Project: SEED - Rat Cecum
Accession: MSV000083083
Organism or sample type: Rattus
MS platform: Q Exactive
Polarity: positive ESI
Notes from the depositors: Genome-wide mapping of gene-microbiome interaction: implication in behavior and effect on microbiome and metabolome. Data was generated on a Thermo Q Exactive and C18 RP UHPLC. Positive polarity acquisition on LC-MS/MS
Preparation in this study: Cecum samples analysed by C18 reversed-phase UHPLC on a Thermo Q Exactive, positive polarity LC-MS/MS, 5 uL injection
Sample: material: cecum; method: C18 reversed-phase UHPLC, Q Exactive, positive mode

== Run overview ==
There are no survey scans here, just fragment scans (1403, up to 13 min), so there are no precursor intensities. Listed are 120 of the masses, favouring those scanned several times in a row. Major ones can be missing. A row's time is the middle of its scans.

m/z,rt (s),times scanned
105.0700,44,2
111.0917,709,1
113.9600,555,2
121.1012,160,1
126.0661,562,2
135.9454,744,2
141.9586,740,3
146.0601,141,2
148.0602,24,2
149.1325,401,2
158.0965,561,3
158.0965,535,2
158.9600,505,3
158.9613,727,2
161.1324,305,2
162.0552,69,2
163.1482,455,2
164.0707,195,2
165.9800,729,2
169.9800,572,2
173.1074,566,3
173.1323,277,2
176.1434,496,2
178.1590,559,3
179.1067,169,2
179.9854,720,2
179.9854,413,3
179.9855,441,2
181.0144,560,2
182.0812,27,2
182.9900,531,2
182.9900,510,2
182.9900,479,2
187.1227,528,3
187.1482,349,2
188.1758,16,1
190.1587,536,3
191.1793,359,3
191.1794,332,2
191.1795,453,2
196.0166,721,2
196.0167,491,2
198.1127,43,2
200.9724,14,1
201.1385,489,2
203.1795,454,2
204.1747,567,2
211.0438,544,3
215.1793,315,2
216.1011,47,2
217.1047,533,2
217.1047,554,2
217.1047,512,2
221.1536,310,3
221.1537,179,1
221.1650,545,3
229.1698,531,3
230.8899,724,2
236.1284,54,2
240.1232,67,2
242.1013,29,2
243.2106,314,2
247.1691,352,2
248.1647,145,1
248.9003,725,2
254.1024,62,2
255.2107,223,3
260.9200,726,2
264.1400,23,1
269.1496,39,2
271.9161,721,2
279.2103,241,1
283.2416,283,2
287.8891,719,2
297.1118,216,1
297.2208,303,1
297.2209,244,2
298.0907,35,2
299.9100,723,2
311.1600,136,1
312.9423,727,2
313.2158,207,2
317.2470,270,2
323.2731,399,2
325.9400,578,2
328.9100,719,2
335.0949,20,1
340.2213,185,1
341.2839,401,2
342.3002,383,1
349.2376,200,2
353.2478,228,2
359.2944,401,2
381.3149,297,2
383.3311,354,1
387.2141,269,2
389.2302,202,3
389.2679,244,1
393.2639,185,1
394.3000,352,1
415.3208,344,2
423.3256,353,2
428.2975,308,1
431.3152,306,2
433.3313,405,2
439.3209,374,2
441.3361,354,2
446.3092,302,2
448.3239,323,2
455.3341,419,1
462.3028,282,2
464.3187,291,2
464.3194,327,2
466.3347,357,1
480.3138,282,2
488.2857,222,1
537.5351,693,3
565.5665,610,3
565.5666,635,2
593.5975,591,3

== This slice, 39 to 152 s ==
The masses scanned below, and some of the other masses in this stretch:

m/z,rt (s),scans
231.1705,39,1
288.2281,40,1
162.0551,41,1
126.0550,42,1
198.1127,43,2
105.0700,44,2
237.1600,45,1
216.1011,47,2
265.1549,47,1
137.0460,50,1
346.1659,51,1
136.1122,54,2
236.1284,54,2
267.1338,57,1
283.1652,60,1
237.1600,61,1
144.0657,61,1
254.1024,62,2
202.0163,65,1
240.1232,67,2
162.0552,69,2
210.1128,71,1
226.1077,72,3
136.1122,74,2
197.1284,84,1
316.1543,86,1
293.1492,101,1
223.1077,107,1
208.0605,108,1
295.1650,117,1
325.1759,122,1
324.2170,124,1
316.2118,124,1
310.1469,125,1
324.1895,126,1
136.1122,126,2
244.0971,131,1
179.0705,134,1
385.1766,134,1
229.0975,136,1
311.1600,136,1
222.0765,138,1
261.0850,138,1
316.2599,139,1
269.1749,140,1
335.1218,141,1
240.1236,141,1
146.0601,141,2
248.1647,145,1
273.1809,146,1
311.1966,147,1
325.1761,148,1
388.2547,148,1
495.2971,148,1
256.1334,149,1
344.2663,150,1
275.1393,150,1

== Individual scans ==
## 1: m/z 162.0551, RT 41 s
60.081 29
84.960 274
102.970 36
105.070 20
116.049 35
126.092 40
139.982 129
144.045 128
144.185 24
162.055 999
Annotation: The ion is C9H8NO2+.

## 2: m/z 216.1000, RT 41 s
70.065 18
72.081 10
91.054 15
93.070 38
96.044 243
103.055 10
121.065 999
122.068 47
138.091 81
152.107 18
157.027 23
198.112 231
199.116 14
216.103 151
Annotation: The ion is C11H15NNaO2+. Another ion of the same compound would help confirm this.
Annotated peaks:
- m/z 96.044 C5H6NO+
- m/z 121.065 C8H9O+ (loss of C3H6NNaO)
- m/z 138.091 C8H12NO+ (loss of C3H3NaO)

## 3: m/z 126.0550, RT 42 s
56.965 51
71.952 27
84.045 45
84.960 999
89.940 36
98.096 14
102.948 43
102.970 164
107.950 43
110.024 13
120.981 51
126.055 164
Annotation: The ion is C6H8NO2+. This scan alone may not settle the call. Much of the strong signal is not assigned to this ion.

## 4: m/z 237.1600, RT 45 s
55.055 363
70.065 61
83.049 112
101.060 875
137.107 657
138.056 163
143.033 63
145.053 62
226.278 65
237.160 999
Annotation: The ion is C13H21N2O2+.
Annotated peaks:
- m/z 55.055 C4H7+
- m/z 70.065 C4H8N+
- m/z 83.049 C5H7O+
- m/z 101.060 C5H9O2+
- m/z 137.107 C8H13N2+
- m/z 138.056 C7H8NO2+ (loss of C6H13N)
- m/z 237.160 C13H21N2O2+ precursor

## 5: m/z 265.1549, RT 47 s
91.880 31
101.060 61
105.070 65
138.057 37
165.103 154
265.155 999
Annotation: The ion is C14H21N2O3+.
Annotated peaks:
- m/z 101.060 C5H9O2+
- m/z 105.070 C8H9+
- m/z 165.103 C9H13N2O+
- m/z 265.155 C14H21N2O3+ precursor

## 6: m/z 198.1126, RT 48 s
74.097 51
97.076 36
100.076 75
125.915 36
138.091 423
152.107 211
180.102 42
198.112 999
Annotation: The ion is C10H16NO3+.
Annotated peaks:
- m/z 74.097 C4H12N+
- m/z 100.076 C5H10NO+ (loss of C5H6O2)
- m/z 138.091 C8H12NO+ (loss of C2H4O2)
- m/z 152.107 C9H14NO+ (loss of CH2O2)
- m/z 180.102 C10H14NO2+ (loss of H2O)
- m/z 198.112 C10H16NO3+ precursor

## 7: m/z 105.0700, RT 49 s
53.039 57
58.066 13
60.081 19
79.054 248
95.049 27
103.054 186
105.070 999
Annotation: The ion is C8H9+.
Annotated peaks:
- m/z 53.039 C4H5+ (loss of C4H4)
- m/z 79.054 C6H7+ (loss of C2H2)
- m/z 105.070 C8H9+ precursor

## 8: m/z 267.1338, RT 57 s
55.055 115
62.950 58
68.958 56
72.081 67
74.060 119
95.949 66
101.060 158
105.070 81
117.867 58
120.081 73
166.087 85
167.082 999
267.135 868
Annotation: Likely formula C13H18N2O4 ([M+H]+, ion C13H19N2O4+). Likely class: Carboxylic acids and derivatives.
Annotated peaks:
- m/z 55.055 C4H7+
- m/z 72.081 C4H10N+
- m/z 74.060 C3H8NO+
- m/z 101.060 C5H9O2+
- m/z 105.070 C8H9+
- m/z 120.081 C8H10N+
- m/z 166.087 C9H12NO2+
- m/z 167.082 C8H11N2O2+
- m/z 267.135 C13H19N2O4+ precursor

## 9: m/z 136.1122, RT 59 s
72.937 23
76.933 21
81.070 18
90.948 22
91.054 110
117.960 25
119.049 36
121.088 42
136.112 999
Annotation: The ion is C9H14N+.
Annotated peaks:
- m/z 81.070 C6H9+ (loss of C3H5N)
- m/z 91.054 C7H7+ (loss of C2H7N)
- m/z 121.088 C8H11N+•
- m/z 136.112 C9H14N+ precursor

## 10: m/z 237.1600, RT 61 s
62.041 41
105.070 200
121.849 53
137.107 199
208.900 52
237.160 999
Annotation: The ion is C13H21N2O2+.
Annotated peaks:
- m/z 105.070 C8H9+
- m/z 137.107 C8H13N2+
- m/z 237.160 C13H21N2O2+ precursor

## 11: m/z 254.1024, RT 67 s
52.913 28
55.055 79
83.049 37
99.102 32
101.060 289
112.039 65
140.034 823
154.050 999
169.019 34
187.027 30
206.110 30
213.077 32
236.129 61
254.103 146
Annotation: The ion is C12H16NO5+. Likely class: Pyridines and derivatives.
Annotated peaks:
- m/z 55.055 C4H7+
- m/z 101.060 C5H9O2+
- m/z 112.039 C5H6NO2+
- m/z 140.034 C6H6NO3+
- m/z 154.050 C7H8NO3+
- m/z 254.103 C12H16NO5+ precursor

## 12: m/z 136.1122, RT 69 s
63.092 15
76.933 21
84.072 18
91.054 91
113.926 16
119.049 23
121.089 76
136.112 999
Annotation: The ion is C9H14N+.
Annotated peaks:
- m/z 91.054 C7H7+ (loss of C2H7N)
- m/z 121.089 C8H11N+•
- m/z 136.112 C9H14N+ precursor

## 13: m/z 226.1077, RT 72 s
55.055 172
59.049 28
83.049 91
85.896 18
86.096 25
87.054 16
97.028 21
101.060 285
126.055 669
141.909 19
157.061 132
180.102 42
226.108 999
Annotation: Best ion formula, uncertain: C11H16NO4+.
Possible structures for C11H15NO4 [M+H]+ (probability):
- 5-(3-hydroxy-2-methyl-4-oxo-1-pyridinyl)pentanoic acid, Cc1c(O)c(=O)ccn1CCCCC(=O)O 35%
- not listed 65%
Annotated peaks:
- m/z 55.055 C4H7+
- m/z 59.049 C3H7O+
- m/z 83.049 C5H7O+
- m/z 101.060 C5H9O2+
- m/z 126.055 C6H8NO2+
- m/z 180.102 C10H14NO2+ (loss of CH2O2)
- m/z 226.108 C11H16NO4+ precursor

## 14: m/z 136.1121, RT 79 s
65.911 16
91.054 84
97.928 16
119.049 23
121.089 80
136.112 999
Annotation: The ion is C9H14N+.
Annotated peaks:
- m/z 91.054 C7H7+ (loss of C2H7N)
- m/z 121.089 C8H11N+•
- m/z 136.112 C9H14N+ precursor

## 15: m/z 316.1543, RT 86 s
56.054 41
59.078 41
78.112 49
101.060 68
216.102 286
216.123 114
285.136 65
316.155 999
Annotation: The ion is C18H22NO4+.
Annotated peaks:
- m/z 101.060 C5H9O2+
- m/z 216.102 C13H14NO2+
- m/z 216.123 C10H18NO4+
- m/z 285.136 C17H19NO3+•
- m/z 316.155 C18H22NO4+ precursor

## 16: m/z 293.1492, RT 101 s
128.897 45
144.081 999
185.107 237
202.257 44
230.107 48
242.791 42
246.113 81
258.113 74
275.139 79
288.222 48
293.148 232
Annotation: Likely formula C15H20N2O4 ([M+H]+, ion C15H21N2O4+).
Possible structures for C15H20N2O4 [M+H]+ (probability):
- 2-[2-(1H-indol-3-yl)ethylamino]oxane-3,4,5-triol, OC1COC(NCCc2c[nH]c3ccccc23)C(O)C1O 8%
- OCC(O)C(O)C(O)C1NCCc2c1[nH]c1ccccc21 (in silico) 8%
- not listed 84%
Annotated peaks:
- m/z 144.081 C10H10N+
- m/z 185.107 C12H13N2+
- m/z 246.113 C14H16NO3+ (loss of CH5NO)
- m/z 258.113 C15H16NO3+ (loss of H2O + NH3)
- m/z 275.139 C15H19N2O3+ (loss of H2O)
- m/z 293.148 C15H21N2O4+ precursor

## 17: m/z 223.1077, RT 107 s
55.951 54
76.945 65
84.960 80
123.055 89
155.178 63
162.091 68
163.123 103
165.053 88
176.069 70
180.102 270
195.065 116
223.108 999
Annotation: The ion is C11H15N2O3+. This scan alone may not settle the call.

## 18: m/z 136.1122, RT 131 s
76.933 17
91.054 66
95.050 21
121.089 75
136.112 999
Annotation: The ion is C9H14N+.
Annotated peaks:
- m/z 91.054 C7H7+ (loss of C2H7N)
- m/z 121.089 C8H11N+•
- m/z 136.112 C9H14N+ precursor

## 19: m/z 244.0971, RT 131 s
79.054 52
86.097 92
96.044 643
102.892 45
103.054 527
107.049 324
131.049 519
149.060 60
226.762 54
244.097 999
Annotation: The ion is C14H14NO3+.
Annotated peaks:
- m/z 79.054 C6H7+
- m/z 96.044 C5H6NO+
- m/z 103.054 C8H7+
- m/z 107.049 C7H7O+
- m/z 131.049 C9H7O+
- m/z 149.060 C9H9O2+ (loss of C5H5NO)
- m/z 244.097 C14H14NO3+ precursor

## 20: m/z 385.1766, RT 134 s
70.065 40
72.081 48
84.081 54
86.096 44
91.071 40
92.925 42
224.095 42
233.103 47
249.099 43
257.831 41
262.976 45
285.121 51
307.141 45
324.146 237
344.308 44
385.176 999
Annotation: Best ion formula, uncertain: C21H25N2O5+. This scan alone may not settle the call.
Annotated peaks:
- m/z 70.065 C4H8N+
- m/z 72.081 C4H10N+
- m/z 84.081 C5H10N+
- m/z 86.096 C5H12N+
- m/z 224.095 C14H12N2O+•
- m/z 249.099 C13H15NO4+•
- m/z 307.141 C16H21NO5+•
- m/z 324.146 C19H20N2O3+•
- m/z 385.176 C21H25N2O5+ precursor

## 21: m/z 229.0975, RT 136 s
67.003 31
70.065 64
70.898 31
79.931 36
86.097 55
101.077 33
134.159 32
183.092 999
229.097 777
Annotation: Best ion formula, uncertain: C13H13N2O2+.
Possible structures for C13H12N2O2 [M+H]+ (probability):
- CC1=NC(C(=O)O)Cc2c1[nH]c1ccccc21 32%
- not listed 68%
Annotated peaks:
- m/z 70.065 C4H8N+
- m/z 183.092 C12H11N2+ (loss of CH2O2)
- m/z 229.097 C13H13N2O2+ precursor

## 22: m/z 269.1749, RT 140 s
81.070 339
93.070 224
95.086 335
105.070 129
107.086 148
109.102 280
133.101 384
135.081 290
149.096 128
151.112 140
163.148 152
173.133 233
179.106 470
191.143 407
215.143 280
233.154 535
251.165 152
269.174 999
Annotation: Likely formula C15H24O4 ([M+H]+, ion C15H25O4+).
Possible structures for C15H24O4 [M+H]+ (probability):
- Deoxydihydro-artemisinin, CC1CCC2C(C)C(O)OC3OC4(C)CCC1C32O4 10%
- CC1CCC2C(C)COC3OC4(C)CCC1C32OO4 3%
- not listed 87%
Annotated peaks:
- m/z 81.070 C6H9+
- m/z 93.070 C7H9+
- m/z 95.086 C7H11+
- m/z 105.070 C8H9+
- m/z 107.086 C8H11+
- m/z 109.102 C8H13+
- m/z 133.101 C10H13+
- m/z 135.081 C9H11O+
- m/z 149.096 C10H13O+
- m/z 151.112 C10H15O+
- m/z 163.148 C12H19+
- m/z 173.133 C13H17+
- m/z 179.106 C11H15O2+ (loss of C4H10O2)
- m/z 191.143 C13H19O+ (loss of C2H6O3)
- m/z 215.143 C15H19O+ (loss of 3 H2O)
- m/z 233.154 C15H21O2+ (loss of 2 H2O)
- m/z 269.174 C15H25O4+ precursor

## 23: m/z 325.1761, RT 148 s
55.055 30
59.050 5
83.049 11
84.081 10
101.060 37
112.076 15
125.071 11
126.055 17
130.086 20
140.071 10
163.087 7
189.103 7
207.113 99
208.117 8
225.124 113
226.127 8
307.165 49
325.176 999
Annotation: Best ion formula, uncertain: C16H25N2O5+.
Annotated peaks:
- m/z 55.055 C4H7+
- m/z 59.050 C3H7O+
- m/z 83.049 C5H7O+
- m/z 84.081 C5H10N+
- m/z 101.060 C5H9O2+
- m/z 112.076 C6H10NO+
- m/z 125.071 C6H9N2O+
- m/z 126.055 C6H8NO2+
- m/z 130.086 C6H12NO2+
- m/z 140.071 C7H10NO2+
- m/z 163.087 C9H11N2O+
- m/z 207.113 C11H15N2O2+
- m/z 225.124 C11H17N2O3+
- m/z 307.165 C16H23N2O4+ (loss of H2O)
- m/z 325.176 C16H25N2O5+ precursor

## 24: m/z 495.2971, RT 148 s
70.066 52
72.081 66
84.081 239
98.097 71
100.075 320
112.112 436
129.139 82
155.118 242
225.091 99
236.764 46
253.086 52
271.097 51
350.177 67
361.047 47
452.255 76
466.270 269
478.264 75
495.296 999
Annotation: Likely formula C28H38N4O4 ([M+H]+, ion C28H39N4O4+).
Possible structures for C28H38N4O4 [M+H]+ (probability):
- O=C1CC2NCCCNCCCCN(CCCN1)C(=O)CCc1ccc(O)c(c1)Oc1ccc2cc1 (in silico) 17%
- O=C1CC2NCCCNCCCCN(CCCN1)C(=O)C(Cc1ccc(O)cc1)c1cc2ccc1O (in silico) 3%
- not listed 80%
Annotated peaks:
- m/z 70.066 C4H8N+
- m/z 72.081 C4H10N+
- m/z 84.081 C5H10N+
- m/z 98.097 C6H12N+
- m/z 100.075 C5H10NO+
- m/z 112.112 C7H14N+
- m/z 129.139 C7H17N2+
- m/z 155.118 C8H15N2O+
- m/z 225.091 C15H13O2+
- m/z 253.086 C16H13O3+
- m/z 350.177 C25H22N2+•
- m/z 452.255 C26H34N3O4+ (loss of C2H5N)
- m/z 466.270 C27H36N3O4+ (loss of CH3N)
- m/z 495.296 C28H39N4O4+ precursor

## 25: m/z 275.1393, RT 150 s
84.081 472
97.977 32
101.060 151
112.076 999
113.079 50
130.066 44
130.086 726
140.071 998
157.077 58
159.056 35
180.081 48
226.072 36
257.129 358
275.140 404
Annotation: Likely formula C15H18N2O3 ([M+H]+, ion C15H19N2O3+).
Possible structures for C15H18N2O3 [M+H]+ (probability):
- O=C(O)CCCCNCC(=O)c1c[nH]c2ccccc12 (in silico) 10%
- not listed 90%
Annotated peaks:
- m/z 84.081 C5H10N+
- m/z 101.060 C5H9O2+
- m/z 112.076 C6H10NO+
- m/z 130.066 C9H8N+
- m/z 130.086 C6H12NO2+
- m/z 140.071 C7H10NO2+
- m/z 157.077 C10H9N2+
- m/z 180.081 C13H10N+
- m/z 257.129 C15H17N2O2+ (loss of H2O)
- m/z 275.140 C15H19N2O3+ precursor

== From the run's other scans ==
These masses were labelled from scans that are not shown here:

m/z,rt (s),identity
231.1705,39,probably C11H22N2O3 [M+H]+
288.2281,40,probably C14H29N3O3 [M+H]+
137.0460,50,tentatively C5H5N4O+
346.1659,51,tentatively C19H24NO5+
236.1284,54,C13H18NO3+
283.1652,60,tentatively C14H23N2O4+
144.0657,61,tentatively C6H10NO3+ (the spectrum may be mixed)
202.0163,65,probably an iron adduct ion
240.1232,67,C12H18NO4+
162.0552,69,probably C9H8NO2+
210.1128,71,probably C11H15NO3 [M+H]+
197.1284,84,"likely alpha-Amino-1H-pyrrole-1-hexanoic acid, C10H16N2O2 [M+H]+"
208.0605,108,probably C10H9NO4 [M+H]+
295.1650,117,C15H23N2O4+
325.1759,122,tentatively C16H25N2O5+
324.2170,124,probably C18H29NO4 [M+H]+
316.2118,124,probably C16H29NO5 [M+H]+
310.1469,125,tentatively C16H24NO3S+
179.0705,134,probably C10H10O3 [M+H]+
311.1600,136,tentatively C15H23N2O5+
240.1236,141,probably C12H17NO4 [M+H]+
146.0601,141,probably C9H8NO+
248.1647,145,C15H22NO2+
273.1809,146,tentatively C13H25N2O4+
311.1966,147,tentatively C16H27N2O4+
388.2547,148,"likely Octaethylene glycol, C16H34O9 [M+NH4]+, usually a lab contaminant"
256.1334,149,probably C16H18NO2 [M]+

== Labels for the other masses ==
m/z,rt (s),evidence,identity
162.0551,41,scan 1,probably C9H8NO2+
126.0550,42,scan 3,probably C6H8NO2+ (the spectrum may be mixed)
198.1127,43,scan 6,C10H16NO3+
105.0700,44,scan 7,C8H9+
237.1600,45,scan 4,C13H21N2O2+
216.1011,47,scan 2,probably C11H15NNaO2+
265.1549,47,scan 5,C14H21N2O3+
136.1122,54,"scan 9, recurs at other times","C9H14N+ (perhaps background, or a peak's tail)"
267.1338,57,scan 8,probably C13H18N2O4 [M+H]+
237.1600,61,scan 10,C13H21N2O2+
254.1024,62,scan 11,C12H16NO5+
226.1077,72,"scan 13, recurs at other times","tentatively C11H16NO4+ (perhaps background, or a peak's tail)"
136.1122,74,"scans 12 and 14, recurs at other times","C9H14N+ (perhaps background, or a peak's tail)"
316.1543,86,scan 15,C18H22NO4+
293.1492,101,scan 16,probably C15H20N2O4 [M+H]+
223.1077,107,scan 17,probably C11H15N2O3+
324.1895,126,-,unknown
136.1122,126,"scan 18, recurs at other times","C9H14N+ (perhaps background, or a peak's tail)"
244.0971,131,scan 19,C14H14NO3+
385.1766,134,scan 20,tentatively C21H25N2O5+
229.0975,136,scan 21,tentatively C13H13N2O2+
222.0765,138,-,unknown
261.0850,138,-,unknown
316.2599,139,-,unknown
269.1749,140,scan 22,probably C15H24O4 [M+H]+
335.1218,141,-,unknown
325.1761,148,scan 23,tentatively C16H25N2O5+
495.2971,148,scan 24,probably C28H38N4O4 [M+H]+
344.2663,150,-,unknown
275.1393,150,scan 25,probably C15H18N2O3 [M+H]+